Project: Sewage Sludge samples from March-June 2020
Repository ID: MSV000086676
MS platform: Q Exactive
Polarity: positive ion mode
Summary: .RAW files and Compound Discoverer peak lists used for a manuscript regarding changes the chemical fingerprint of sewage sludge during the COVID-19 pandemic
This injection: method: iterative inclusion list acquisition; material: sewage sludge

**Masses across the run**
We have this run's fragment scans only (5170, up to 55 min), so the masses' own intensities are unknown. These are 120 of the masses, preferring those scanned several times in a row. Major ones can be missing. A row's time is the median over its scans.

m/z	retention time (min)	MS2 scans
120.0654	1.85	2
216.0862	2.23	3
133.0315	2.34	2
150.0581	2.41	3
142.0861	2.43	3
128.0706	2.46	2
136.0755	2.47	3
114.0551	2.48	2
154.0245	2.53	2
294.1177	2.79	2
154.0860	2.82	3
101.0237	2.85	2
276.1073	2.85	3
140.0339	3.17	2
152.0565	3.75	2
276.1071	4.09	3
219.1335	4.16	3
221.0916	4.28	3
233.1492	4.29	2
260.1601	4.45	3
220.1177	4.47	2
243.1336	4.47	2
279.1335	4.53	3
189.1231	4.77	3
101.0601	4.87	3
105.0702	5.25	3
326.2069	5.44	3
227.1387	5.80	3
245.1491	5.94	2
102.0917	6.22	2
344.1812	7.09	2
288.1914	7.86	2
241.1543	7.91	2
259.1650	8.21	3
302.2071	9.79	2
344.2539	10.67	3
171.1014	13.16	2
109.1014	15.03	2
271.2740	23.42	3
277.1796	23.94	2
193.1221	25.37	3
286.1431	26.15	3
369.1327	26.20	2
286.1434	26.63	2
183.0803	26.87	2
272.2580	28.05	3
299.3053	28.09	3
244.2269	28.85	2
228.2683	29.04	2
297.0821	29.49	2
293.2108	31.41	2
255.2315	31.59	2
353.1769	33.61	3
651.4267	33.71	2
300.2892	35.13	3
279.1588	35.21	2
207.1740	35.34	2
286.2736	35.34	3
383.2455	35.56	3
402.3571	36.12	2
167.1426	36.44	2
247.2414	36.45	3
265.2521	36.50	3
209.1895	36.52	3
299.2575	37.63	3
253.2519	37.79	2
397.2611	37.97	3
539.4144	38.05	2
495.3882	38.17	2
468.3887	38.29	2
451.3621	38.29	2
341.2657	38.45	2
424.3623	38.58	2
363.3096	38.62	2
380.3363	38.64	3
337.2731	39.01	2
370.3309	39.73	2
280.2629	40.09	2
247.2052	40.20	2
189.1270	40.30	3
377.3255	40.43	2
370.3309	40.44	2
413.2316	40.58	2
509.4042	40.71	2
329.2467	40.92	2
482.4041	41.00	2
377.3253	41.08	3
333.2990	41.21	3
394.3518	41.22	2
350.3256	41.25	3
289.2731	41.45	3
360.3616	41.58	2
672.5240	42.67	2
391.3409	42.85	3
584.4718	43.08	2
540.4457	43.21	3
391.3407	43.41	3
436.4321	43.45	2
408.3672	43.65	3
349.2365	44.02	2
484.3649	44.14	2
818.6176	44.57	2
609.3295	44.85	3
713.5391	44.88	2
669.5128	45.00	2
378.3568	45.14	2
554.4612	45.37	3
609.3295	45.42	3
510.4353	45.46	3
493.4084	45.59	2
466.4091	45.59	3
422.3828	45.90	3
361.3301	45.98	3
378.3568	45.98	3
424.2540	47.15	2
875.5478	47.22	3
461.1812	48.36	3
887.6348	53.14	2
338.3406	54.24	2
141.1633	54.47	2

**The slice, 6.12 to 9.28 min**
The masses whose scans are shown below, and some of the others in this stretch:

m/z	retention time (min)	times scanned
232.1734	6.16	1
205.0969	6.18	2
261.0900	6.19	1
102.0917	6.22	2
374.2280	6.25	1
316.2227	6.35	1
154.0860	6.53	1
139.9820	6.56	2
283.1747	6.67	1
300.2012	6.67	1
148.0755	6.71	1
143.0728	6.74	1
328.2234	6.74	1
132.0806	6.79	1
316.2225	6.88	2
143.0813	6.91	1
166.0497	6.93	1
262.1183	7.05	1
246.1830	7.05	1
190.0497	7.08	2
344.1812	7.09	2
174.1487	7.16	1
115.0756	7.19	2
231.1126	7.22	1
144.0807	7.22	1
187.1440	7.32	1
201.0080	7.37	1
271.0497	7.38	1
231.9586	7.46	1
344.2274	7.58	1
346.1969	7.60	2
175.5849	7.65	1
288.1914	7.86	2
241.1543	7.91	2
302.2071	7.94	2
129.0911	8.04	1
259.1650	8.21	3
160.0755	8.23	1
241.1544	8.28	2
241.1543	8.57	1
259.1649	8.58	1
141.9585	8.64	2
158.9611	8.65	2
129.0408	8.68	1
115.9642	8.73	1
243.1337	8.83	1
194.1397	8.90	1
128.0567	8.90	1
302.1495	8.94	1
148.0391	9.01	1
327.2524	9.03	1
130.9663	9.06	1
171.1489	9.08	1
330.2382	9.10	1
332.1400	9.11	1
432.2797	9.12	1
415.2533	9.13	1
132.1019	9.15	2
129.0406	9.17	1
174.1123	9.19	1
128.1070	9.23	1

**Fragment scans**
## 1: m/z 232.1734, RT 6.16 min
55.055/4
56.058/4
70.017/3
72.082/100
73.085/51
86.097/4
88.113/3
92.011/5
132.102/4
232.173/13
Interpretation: Likely formula C11H22N2O3 ([M+H]+, ion C11H23N2O3+). Likely class: Carboxylic acids and derivatives. The selected precursor is its M+1 isotope peak.

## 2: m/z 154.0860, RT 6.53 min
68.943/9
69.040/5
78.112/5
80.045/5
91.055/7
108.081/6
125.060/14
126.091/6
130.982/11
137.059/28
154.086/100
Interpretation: Likely formula C8H11NO2 ([M+H]+, ion C8H12NO2+).
Chance of each structure for C8H11NO2 [M+H]+: Dopamine, NCCc1ccc(O)c(O)c1 0.22 | 5-(2-aminoethyl)benzene-1,3-diol, NCCc1cc(O)cc(O)c1 0.07 | other 0.71
Peaks: 154.086 precursor | 137.059 C8H9O2+ (loss of NH3) | 126.091 C7H12NO+ (loss of CO) | 125.060 C7H9O2+ (loss of CH3N) | 108.081 C7H10N+ (loss of CH2O2) | 91.055 C7H7+ (loss of CH5NO2)

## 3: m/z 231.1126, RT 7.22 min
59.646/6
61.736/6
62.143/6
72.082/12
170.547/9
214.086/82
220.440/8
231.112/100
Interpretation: Composition C13H15N2O2+; not identified further.
Peaks: 231.112 precursor | 214.086 C13H12NO2+ (loss of NH3) | 72.082 C4H10N+

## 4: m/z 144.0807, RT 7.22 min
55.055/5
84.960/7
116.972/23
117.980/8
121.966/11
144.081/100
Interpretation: Ion formula probably C10H10N+.

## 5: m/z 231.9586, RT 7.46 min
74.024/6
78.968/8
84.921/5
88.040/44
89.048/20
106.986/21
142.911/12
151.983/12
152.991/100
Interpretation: No annotation.

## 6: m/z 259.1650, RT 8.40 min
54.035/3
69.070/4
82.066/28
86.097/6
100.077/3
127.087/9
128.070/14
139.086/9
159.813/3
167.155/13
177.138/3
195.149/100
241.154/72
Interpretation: Likely formula C12H22N2O4 ([M+H]+, ion C12H23N2O4+). Likely class: Carboxylic acids and derivatives.
Peaks: 195.149 C11H19N2O+ (loss of CH2O2 + H2O) | 167.155 C10H19N2+ (loss of C2H4O4) | 139.086 C7H11N2O+ | 128.070 C6H10NO2+ | 127.087 C6H11N2O+ | 86.097 C5H12N+ | 82.066 C5H8N+

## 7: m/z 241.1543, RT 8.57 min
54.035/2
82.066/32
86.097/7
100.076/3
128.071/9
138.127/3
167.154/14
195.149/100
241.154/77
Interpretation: Likely formula C12H20N2O3 ([M+H]+, ion C12H21N2O3+). Likely class: Carboxylic acids and derivatives.
Chance of each structure for C12H20N2O3 [M+H]+: CCC(C)C(NC(=O)C1=NCCCC1)C(=O)O (in silico) 0.13 | CC(C)CC(NC(=O)C1=NCCCC1)C(=O)O (in silico) 0.05 | CCC(C)C(NC(=O)C(C)=C1CNC1)C(=O)O 0.03 | other 0.79
Peaks: 241.154 precursor | 195.149 C11H19N2O+ (loss of CH2O2) | 167.154 C10H19N2+ (loss of C2H2O3) | 128.071 C6H10NO2+ | 86.097 C5H12N+ | 82.066 C5H8N+

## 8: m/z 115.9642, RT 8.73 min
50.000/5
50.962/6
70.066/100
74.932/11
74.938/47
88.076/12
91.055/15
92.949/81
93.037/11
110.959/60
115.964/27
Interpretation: Reads as inorganic or metal-containing ion.

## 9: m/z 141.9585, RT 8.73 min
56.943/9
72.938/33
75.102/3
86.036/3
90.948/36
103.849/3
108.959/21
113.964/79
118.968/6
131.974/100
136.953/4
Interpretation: Reads as inorganic or metal-containing ion.

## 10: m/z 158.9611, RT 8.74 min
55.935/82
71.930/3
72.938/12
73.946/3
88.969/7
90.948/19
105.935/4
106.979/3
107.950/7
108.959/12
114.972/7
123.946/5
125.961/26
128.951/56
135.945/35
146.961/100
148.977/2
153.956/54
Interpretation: Reads as inorganic or metal-containing ion.

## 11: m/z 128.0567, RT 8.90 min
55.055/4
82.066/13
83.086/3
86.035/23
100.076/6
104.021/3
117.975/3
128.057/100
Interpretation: Likely formula C3H5N5O ([M+H]+, ion C3H6N5O+).

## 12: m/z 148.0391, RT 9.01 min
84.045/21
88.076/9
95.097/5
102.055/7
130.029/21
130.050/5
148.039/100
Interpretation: Likely formula C8H5NO2 ([M+H]+, ion C8H6NO2+).

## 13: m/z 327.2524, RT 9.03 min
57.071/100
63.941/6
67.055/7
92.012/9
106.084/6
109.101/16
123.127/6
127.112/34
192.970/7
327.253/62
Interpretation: Ion formula probably C19H35O4+.
Peaks: 327.253 precursor | 127.112 C8H15O+ | 109.101 C8H13+ | 67.055 C5H7+ | 57.071 C4H9+

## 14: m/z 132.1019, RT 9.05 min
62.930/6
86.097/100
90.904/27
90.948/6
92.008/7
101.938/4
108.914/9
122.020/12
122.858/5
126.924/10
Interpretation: [M+H]+ of C6H13NO2; a weak lead is Leucine, CC(C)CC(N)C(=O)O or something close to it. Likely class: Carboxylic acids and derivatives.
Peaks: 86.097 C5H12N+ (loss of CH2O2)

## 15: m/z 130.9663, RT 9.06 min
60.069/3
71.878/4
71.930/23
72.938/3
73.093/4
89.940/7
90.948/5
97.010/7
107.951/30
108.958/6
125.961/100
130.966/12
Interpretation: Reads as inorganic or metal-containing ion.

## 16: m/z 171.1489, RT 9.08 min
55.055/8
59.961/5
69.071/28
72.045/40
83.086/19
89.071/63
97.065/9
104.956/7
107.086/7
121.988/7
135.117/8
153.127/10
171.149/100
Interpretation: Tentatively 3-Cyclohexyl-1,1-dimethylurea, CN(C)C(=O)NC1CCCCC1 (C9H18N2O, [M+H]+).
Chance of each structure for C9H18N2O [M+H]+: 3-Cyclohexyl-1,1-dimethylurea, CN(C)C(=O)NC1CCCCC1 0.60 | other 0.40
Peaks: 171.149 precursor | 107.086 C8H11+ | 97.065 C6H9O+ (loss of C3H10N2) | 89.071 C3H9N2O+ (loss of C6H10) | 83.086 C6H11+ (loss of C3H8N2O) | 72.045 C3H6NO+ (loss of C6H13N) | 69.071 C5H9+ | 55.055 C4H7+

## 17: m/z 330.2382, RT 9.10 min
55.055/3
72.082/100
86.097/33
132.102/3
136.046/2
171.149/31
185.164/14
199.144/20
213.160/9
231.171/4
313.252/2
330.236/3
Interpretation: Likely formula C16H31N3O4 ([M+H]+, ion C16H32N3O4+).
Chance of each structure for C16H31N3O4 [M+H]+: Val-Val-Leu, CC(C)CC(NC(=O)C(NC(=O)C(N)C(C)C)C(C)C)C(=O)O 0.29 | Val-Val-Ile, CCC(C)C(NC(=O)C(NC(=O)C(N)C(C)C)C(C)C)C(=O)O 0.18 | other 0.53
Peaks: 231.171 C11H23N2O3+ (loss of C5H9NO) | 213.160 C11H21N2O2+ | 199.144 C10H19N2O2+ | 185.164 C10H21N2O+ | 171.149 C9H19N2O+ | 86.097 C5H12N+ | 72.082 C4H10N+

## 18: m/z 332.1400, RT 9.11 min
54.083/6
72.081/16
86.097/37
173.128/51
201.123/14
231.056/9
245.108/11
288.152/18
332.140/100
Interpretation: Likely formula C17H18FN3O3 ([M+H]+, ion C17H19FN3O3+). Likely class: Quinolines and derivatives.
Peaks: 332.140 precursor | 288.152 C16H19FN3O+ (loss of CO2) | 245.108 C17H13N2+ | 86.097 C5H12N+ | 72.081 C4H10N+

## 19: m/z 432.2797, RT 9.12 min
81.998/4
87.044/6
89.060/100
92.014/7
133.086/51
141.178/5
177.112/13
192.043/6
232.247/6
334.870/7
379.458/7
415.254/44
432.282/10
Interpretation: [M+NH4]+ of C18H38O10, probably Nonaethylene glycol, OCCOCCOCCOCCOCCOCCOCCOCCOCCO. Likely class: Organooxygen compounds.
Chance of each structure for C18H38O10 [M+NH4]+: Nonaethylene glycol, OCCOCCOCCOCCOCCOCCOCCOCCOCCO 0.86 | other 0.14
Peaks: 432.282 precursor | 415.254 C18H39O10+ (loss of NH3) | 177.112 C8H17O4+ from *CCOCCOCCOCCO | 133.086 C6H13O3+ from *CCOCCOCCO | 89.060 C4H9O2+ from *CCOCCO | 87.044 C4H7O2+

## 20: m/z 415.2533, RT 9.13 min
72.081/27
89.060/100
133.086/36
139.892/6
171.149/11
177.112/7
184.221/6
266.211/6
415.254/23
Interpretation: Appears at about the same time as scan 19, and together they fit one molecule, C18H38O10, as [M+NH4]+ there and [M+H]+ here. [M+H]+ of C18H38O10, probably Nonaethylene glycol, OCCOCCOCCOCCOCCOCCOCCOCCOCCO. A better scan would help confirm this.
Chance of each structure for C18H38O10 [M+H]+: Nonaethylene glycol, OCCOCCOCCOCCOCCOCCOCCOCCOCCO 0.77 | OCCOCCOCCOCC(COCCO)COCCOCCOCCO 0.05 | other 0.18
Peaks: 415.254 precursor | 177.112 C8H17O4+ from *CCOCCOCCOCCO | 133.086 C6H13O3+ from *CCOCCOCCO | 89.060 C4H9O2+ from *CCOCCO

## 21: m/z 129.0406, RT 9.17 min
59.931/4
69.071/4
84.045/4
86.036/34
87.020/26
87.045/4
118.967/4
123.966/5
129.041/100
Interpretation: [M+H]+ of C3H4N4O2; a weak lead is Terbuthylazine-TP MT24 (LM1), Nc1nc(O)nc(O)n1 or something close to it.
Chance of each structure for C3H4N4O2 [M+H]+: Terbuthylazine-TP MT24 (LM1), Nc1nc(O)nc(O)n1 0.29 | N=c1nc(O)ncn1O (in silico) 0.03 | other 0.68
Peaks: 129.041 precursor | 87.020 C2H3N2O2+ (loss of CH2N2)

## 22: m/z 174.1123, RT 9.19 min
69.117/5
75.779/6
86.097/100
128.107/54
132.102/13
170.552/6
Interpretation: [M+H]+ of C8H15NO3; a weak lead is N-acetyl-l-leucine, CC(=O)NC(CC(C)C)C(=O)O or something close to it. Likely class: Carboxylic acids and derivatives.
Peaks: 132.102 C6H14NO2+ (loss of C2H2O) | 128.107 C7H14NO+ (loss of CH2O2) | 86.097 C5H12N+ (loss of C3H4O3)

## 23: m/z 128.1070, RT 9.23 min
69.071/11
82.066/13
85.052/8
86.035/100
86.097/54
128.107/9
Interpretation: Composition C7H14NO+; not identified further.

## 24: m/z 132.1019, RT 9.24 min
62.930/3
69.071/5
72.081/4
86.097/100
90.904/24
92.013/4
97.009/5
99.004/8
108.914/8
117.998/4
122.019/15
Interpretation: Likely formula C6H13NO2 ([M+H]+, ion C6H14NO2+). Likely class: Carboxylic acids and derivatives.
Chance of each structure for C6H13NO2 [M+H]+: Leucine, CC(C)CC(N)C(=O)O 0.07 | Isoleucine, CCC(C)C(N)C(=O)O 0.07 | Norleucine, CCCCC(N)C(=O)O 0.03 | other 0.83
Peaks: 86.097 C5H12N+ (loss of CH2O2) | 72.081 C4H10N+ (loss of C2H4O2) | 69.071 C5H9+ (loss of CH5NO2)

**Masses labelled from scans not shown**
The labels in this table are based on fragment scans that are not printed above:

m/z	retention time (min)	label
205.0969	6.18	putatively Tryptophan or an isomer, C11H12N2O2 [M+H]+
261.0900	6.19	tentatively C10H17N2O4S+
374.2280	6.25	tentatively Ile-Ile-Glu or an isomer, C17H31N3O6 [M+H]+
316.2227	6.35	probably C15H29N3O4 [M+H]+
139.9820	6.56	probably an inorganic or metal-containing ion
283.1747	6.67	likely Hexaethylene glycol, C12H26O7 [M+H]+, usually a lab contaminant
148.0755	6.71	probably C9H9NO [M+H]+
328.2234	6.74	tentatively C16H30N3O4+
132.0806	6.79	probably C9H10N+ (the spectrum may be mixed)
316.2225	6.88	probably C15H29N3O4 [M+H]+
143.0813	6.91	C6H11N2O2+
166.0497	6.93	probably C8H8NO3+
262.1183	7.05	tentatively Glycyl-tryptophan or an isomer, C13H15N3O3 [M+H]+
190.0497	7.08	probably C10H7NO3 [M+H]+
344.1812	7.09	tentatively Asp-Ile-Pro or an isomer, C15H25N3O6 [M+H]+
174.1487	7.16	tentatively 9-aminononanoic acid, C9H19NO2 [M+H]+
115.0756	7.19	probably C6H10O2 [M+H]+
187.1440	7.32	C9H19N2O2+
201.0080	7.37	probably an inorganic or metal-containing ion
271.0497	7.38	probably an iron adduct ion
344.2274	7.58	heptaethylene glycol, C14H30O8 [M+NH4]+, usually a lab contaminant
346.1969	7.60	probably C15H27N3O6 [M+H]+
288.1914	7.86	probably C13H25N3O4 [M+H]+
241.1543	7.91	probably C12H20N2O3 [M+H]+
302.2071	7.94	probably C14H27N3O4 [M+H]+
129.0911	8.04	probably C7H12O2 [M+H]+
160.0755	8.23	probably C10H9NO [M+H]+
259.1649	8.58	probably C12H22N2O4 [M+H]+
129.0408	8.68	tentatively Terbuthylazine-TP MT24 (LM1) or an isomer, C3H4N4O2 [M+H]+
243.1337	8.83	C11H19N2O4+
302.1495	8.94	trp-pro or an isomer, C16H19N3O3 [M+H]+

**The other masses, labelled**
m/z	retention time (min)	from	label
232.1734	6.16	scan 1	perhaps an isotope peak of C11H23N2O3+
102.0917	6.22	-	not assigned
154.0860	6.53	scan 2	probably C8H11NO2 [M+H]+
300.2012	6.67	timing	probably [M+NH4]+ of the molecule that gives 283.1747 (likely Hexaethylene glycol), usually a lab contaminant
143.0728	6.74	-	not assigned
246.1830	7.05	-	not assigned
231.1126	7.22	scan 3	C13H15N2O2+
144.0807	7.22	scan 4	tentatively C10H10N+
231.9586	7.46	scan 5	not assigned
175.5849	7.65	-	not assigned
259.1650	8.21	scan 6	probably C12H22N2O4 [M+H]+
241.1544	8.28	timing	probably [M+H-H2O]+ of the molecule that gives 259.1650 (C12H22N2O4)
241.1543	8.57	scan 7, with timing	probably [M+H-H2O]+ of the molecule that gives 259.1649 (C12H22N2O4)
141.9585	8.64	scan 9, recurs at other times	probably an inorganic or metal-containing ion (perhaps background, or a peak's tail)
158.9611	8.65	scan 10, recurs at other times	probably an inorganic or metal-containing ion (perhaps background, or a peak's tail)
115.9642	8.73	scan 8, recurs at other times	probably an inorganic or metal-containing ion (perhaps background, or a peak's tail)
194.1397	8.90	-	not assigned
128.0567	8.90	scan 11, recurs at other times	probably C3H5N5O [M+H]+ (perhaps background, or a peak's tail)
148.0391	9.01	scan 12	probably C8H5NO2 [M+H]+
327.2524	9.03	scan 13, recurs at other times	tentatively C19H35O4+ (perhaps background, or a peak's tail)
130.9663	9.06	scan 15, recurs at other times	probably an inorganic or metal-containing ion (perhaps background, or a peak's tail)
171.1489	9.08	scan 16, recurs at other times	tentatively 3-Cyclohexyl-1,1-dimethylurea, C9H18N2O [M+H]+ (perhaps background, or a peak's tail)
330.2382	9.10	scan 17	probably C16H31N3O4 [M+H]+
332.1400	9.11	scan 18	probably C17H18FN3O3 [M+H]+
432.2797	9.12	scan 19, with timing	probably [M+NH4]+ of the molecule that gives 415.2533 (likely Nonaethylene glycol), usually a lab contaminant
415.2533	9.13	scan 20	likely Nonaethylene glycol, C18H38O10 [M+H]+, usually a lab contaminant
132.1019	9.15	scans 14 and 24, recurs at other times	tentatively Leucine or an isomer, C6H13NO2 [M+H]+ (perhaps background, or a peak's tail)
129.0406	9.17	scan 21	tentatively Terbuthylazine-TP MT24 (LM1) or an isomer, C3H4N4O2 [M+H]+
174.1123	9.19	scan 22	tentatively N-acetyl-l-leucine or an isomer, C8H15NO3 [M+H]+
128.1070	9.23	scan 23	probably C7H14NO+

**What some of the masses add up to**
- At 6.67 min, 2 masses probably come from one molecule, likely Hexaethylene glycol (C12H26O7), usually a lab contaminant: 283.1747 [M+H]+ and 300.2012 [M+NH4]+.
- At 8.21 min, 2 masses probably come from one molecule, C12H22N2O4: 259.1650 [M+H]+ and 241.1544 [M+H-H2O]+.
- At 8.58 min, 2 masses probably come from one molecule, C12H22N2O4: 259.1649 [M+H]+ and 241.1543 [M+H-H2O]+.
- At 9.13 min, 2 masses probably come from one molecule, likely Nonaethylene glycol (C18H38O10), usually a lab contaminant: 415.2533 [M+H]+ and 432.2797 [M+NH4]+.